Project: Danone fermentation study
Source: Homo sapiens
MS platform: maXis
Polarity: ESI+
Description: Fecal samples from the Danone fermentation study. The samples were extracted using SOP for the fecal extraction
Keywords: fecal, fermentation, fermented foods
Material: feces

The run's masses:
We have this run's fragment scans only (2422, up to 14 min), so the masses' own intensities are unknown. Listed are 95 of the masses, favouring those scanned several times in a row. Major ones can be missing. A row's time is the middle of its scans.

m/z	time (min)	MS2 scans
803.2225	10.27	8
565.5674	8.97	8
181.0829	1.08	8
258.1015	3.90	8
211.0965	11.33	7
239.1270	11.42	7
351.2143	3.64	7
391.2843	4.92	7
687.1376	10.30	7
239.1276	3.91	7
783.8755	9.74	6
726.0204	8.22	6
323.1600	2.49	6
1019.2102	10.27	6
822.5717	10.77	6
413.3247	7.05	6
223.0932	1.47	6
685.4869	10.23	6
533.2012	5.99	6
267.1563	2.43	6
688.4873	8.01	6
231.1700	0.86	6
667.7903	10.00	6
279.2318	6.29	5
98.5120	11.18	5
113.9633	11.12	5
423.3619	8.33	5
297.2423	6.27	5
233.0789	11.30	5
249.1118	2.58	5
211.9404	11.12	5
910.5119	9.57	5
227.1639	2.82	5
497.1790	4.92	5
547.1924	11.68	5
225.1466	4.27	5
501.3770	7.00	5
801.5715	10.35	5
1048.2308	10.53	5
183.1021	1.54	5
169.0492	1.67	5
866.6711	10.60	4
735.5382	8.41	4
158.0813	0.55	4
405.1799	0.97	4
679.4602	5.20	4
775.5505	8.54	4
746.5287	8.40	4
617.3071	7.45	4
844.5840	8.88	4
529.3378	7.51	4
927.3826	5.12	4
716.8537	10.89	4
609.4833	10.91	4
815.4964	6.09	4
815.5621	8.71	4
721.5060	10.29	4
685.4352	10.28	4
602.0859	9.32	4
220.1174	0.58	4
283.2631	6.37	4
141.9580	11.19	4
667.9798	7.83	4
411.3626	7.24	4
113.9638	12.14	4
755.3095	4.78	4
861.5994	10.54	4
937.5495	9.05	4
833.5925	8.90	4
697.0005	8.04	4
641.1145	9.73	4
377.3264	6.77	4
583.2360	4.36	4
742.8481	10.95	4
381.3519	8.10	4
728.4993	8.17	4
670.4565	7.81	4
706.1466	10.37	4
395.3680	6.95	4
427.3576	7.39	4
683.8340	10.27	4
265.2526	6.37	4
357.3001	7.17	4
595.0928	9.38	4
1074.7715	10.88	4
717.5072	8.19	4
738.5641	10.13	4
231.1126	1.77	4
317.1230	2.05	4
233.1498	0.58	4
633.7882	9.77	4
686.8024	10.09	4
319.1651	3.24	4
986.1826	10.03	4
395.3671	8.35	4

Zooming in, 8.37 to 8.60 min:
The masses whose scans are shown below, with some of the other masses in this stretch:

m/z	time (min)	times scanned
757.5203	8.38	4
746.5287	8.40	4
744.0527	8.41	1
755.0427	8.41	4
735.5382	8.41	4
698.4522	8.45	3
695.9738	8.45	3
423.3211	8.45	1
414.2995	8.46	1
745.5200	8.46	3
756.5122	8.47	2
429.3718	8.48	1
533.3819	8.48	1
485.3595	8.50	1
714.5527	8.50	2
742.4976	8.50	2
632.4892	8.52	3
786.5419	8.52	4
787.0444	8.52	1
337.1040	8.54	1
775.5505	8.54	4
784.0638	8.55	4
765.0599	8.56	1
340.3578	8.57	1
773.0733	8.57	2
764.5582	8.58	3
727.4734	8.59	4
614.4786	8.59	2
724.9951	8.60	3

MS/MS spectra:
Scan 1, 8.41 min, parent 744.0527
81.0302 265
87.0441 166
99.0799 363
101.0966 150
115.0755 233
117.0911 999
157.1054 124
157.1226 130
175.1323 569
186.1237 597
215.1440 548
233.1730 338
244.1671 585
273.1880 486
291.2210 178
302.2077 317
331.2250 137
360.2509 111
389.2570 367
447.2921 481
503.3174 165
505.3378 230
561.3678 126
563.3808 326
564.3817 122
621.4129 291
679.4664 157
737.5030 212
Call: Small ions: 157.1226 C9H17O2+, 117.0911 C6H13O2+, 115.0755 C6H11O2+, 101.0966 C6H13O+, 87.0441 C4H7O2+.

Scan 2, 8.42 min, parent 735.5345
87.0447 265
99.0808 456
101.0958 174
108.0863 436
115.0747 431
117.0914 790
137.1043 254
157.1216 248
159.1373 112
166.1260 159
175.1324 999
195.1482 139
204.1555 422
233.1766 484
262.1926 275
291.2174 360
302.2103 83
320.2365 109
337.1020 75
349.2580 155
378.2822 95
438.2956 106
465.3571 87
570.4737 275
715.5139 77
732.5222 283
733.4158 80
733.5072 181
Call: Small ions: 117.0914 C6H13O2+, 99.0808 C6H11O+, 87.0447 C4H7O2+.

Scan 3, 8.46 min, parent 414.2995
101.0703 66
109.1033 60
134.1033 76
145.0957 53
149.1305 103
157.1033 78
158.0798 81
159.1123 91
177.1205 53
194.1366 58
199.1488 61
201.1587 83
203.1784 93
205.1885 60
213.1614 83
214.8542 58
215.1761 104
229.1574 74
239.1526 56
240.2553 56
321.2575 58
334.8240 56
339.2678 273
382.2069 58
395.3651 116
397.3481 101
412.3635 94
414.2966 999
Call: Best ion formula, uncertain: C26H40NO3+. Possibly formed in the source.

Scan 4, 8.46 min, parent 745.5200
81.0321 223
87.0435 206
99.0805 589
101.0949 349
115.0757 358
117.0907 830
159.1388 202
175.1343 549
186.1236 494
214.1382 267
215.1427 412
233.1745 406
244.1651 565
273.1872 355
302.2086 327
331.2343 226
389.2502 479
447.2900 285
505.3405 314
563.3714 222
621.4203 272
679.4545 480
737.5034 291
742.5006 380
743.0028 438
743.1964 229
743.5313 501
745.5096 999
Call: Small ions: 115.0757 C6H11O2+, 99.0805 C6H11O+, 87.0435 C4H7O2+.

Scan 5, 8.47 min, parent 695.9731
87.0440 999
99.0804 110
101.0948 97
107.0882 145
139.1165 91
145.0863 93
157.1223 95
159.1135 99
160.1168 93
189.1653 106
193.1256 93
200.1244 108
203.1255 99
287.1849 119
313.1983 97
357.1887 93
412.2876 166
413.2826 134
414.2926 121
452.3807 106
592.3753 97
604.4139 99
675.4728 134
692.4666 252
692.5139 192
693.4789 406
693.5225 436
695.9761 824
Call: Small ions: 157.1223 C9H17O2+, 145.0863 C7H13O3+, 99.0804 C6H11O+, 87.0440 C4H7O2+.

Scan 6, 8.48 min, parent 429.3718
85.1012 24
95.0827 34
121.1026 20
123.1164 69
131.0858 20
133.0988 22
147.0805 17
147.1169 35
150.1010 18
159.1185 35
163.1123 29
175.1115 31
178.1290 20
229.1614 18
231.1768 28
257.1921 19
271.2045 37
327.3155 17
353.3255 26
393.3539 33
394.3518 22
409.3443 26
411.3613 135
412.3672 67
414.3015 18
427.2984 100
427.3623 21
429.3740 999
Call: Composition C29H49O2+; not identified further.

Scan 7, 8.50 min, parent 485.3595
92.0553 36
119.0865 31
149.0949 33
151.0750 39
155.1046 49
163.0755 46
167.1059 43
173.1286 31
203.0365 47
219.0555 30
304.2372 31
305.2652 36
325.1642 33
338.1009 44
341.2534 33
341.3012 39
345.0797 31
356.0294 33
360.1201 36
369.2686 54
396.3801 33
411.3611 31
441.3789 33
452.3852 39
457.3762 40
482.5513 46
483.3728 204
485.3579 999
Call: Best ion formula, uncertain: C29H50NaO4+. This ion alone may not settle the call.

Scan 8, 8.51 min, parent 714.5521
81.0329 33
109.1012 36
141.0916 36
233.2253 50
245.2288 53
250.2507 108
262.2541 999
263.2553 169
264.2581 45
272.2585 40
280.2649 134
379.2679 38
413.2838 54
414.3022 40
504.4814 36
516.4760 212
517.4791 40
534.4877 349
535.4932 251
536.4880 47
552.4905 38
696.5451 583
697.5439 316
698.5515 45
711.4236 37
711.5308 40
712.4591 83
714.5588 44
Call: Composition C40H76NO9+; not identified further. A better scan would help confirm this.

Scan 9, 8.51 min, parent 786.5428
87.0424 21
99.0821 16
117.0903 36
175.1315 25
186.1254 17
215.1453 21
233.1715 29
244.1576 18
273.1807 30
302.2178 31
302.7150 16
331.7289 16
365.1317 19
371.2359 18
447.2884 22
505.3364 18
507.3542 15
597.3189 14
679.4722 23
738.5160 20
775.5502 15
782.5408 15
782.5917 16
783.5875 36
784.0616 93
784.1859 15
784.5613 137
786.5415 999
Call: Best ion formula, uncertain: C46H77NO7P+. A better scan would help confirm this.

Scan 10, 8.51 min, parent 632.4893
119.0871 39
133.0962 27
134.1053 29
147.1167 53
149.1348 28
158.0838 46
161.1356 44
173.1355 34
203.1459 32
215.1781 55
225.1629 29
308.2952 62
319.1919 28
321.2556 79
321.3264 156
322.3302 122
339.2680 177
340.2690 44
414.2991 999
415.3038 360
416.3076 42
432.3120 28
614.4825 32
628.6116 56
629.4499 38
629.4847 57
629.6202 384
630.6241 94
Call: [M+H]+ of C38H65NO6; a weak lead is CCCCCCCCCCCC(=O)OC1CCC2(C)C(CCC3C2CC(O)C2(C)C(C(C)CCC(=O)NCC(=O)O)CCC32)C1 or something close to it. Class: Steroids and steroid derivatives.
Ranked candidates for C38H65NO6 [M+H]+: CCCCCCCCCCCC(=O)OC1CCC2(C)C(CCC3C2CC(O)C2(C)C(C(C)CCC(=O)NCC(=O)O)CCC32)C1 0.35 | CCCCCCCCCCCC(=O)OC1CCC2(C)C(C1)CC(O)C1C2CCC2(C)C(C(C)CCC(=O)NCC(=O)O)CCC12 (in silico) 0.03 | other 0.62
Assigned peaks: 414.2991 C26H40NO3+ | 339.2680 C24H35O+ | 321.2556 C24H33+ | 308.2952 C20H38NO+ | 215.1781 C16H23+ | 147.1167 C11H15+

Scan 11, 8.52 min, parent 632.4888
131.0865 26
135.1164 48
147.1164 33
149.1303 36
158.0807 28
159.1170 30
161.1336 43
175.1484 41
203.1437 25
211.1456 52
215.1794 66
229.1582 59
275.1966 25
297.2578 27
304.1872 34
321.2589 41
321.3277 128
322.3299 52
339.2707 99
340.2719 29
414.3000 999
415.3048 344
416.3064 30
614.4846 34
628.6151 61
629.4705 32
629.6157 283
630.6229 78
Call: [M+H]+ of C38H65NO6; a weak lead is CCCCCCCCCCCC(=O)OC1CCC2(C)C(CCC3C2CC(O)C2(C)C(C(C)CCC(=O)NCC(=O)O)CCC32)C1 or something close to it.
Ranked candidates for C38H65NO6 [M+H]+: CCCCCCCCCCCC(=O)OC1CCC2(C)C(CCC3C2CC(O)C2(C)C(C(C)CCC(=O)NCC(=O)O)CCC32)C1 0.35 | CCCCCCCCCCCC(=O)OC1CCC2(C)C(C1)CC(O)C1C2CCC2(C)C(C(C)CCC(=O)NCC(=O)O)CCC12 (in silico) 0.03 | other 0.62
Assigned peaks: 414.3000 C26H40NO3+ | 321.2589 C24H33+ | 229.1582 C16H21O+ | 215.1794 C16H23+ | 175.1484 C13H19+ | 135.1164 C10H15+

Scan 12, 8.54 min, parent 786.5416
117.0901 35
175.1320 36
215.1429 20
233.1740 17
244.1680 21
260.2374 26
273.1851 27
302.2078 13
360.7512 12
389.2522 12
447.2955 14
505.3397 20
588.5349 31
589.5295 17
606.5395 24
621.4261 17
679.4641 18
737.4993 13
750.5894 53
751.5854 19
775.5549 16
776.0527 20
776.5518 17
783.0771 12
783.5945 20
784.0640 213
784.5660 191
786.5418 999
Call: Best ion formula, uncertain: C46H77NO7P+. A better scan would help confirm this.

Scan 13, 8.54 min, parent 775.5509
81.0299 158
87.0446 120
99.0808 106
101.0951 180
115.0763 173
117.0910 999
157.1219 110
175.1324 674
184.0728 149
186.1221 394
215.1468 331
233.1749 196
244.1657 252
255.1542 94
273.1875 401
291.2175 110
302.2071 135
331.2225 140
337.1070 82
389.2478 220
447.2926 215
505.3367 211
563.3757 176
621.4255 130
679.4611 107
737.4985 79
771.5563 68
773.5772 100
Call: Small ions: 117.0910 C6H13O2+, 99.0808 C6H11O+, 87.0446 C4H7O2+.

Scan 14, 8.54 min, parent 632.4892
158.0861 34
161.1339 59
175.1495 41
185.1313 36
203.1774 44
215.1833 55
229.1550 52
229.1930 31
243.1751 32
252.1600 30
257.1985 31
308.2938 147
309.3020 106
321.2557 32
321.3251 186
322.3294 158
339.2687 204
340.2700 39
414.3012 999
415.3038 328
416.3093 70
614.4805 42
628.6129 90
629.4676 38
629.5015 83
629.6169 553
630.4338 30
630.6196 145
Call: [M+H]+ of C38H65NO6; a weak lead is CCCCCCCCCCCC(=O)OC1CCC2(C)C(CCC3C2CC(O)C2(C)C(C(C)CCC(=O)NCC(=O)O)CCC32)C1 or something close to it. Class: Steroids and steroid derivatives.
Ranked candidates for C38H65NO6 [M+H]+: CCCCCCCCCCCC(=O)OC1CCC2(C)C(CCC3C2CC(O)C2(C)C(C(C)CCC(=O)NCC(=O)O)CCC32)C1 0.35 | CCCCCCCCCCCC(=O)OC1CCC2(C)C(C1)CC(O)C1C2CCC2(C)C(C(C)CCC(=O)NCC(=O)O)CCC12 (in silico) 0.03 | other 0.62
Assigned peaks: 414.3012 C26H40NO3+ | 339.2687 C24H35O+ | 308.2938 C20H38NO+

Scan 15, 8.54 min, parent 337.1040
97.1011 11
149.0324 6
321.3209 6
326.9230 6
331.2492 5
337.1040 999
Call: Best ion formula, uncertain: C18H18NaO5+. A better scan would help confirm this.

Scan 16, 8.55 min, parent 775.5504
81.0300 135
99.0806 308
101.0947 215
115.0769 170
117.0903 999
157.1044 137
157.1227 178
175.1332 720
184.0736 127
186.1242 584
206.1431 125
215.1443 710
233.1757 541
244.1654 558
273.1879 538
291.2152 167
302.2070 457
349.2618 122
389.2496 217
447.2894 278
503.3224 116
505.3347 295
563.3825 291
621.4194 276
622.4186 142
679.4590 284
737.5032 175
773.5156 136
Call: Small ions: 157.1227 C9H17O2+, 99.0806 C6H11O+.

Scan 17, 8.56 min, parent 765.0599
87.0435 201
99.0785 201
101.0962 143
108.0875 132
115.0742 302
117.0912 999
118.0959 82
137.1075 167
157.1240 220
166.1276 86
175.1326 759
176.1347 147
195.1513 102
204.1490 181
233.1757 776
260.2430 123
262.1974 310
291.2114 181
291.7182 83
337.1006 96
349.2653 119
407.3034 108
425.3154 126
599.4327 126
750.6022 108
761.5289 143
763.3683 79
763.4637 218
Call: Small ions: 137.1075 C8H13N2+, 117.0912 C6H13O2+, 101.0962 C6H13O+, 87.0435 C4H7O2+.

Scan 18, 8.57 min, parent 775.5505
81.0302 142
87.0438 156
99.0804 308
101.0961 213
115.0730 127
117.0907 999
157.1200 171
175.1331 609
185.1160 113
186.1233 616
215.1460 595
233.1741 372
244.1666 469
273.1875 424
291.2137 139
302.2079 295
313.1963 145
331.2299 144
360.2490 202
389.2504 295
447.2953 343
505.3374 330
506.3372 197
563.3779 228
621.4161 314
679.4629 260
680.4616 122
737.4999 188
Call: Small ions: 101.0961 C6H13O+, 99.0804 C6H11O+, 87.0438 C4H7O2+.

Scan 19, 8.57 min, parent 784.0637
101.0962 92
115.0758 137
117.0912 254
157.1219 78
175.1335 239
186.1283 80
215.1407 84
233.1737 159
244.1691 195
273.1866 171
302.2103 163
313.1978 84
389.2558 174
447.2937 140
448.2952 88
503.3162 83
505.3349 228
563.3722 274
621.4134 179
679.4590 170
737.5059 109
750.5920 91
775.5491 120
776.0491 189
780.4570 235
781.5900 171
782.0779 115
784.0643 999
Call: Small ions: 117.0912 C6H13O2+, 115.0758 C6H11O2+, 101.0962 C6H13O+.

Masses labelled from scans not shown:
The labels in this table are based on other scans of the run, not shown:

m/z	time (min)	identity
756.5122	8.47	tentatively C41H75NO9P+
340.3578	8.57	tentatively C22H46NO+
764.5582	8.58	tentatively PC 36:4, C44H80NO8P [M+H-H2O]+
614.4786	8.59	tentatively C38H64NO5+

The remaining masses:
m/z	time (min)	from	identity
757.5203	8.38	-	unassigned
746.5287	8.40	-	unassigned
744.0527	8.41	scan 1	unassigned
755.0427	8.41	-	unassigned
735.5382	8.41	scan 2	unassigned
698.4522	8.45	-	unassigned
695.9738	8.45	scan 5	unassigned
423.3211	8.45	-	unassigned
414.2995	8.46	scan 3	tentatively C26H40NO3+
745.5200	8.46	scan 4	unassigned
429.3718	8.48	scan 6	probably C29H49O2+
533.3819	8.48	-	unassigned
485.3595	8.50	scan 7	tentatively C29H50NaO4+
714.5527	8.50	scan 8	probably C40H76NO9+
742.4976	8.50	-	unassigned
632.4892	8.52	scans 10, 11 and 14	tentatively CCCCCCCCCCCC(=O)OC1CCC2(C)C(CCC3C2CC(O)C2(C)C(C(C)CCC(=O)NCC(=O)O)CCC32)C1 or an isomer, C38H65NO6 [M+H]+
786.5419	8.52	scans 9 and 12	tentatively C46H77NO7P+
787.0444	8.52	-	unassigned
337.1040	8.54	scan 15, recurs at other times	tentatively C18H18NaO5+ (perhaps background, or a peak's tail)
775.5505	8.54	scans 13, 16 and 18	unassigned
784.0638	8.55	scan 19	unassigned
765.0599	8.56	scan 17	unassigned
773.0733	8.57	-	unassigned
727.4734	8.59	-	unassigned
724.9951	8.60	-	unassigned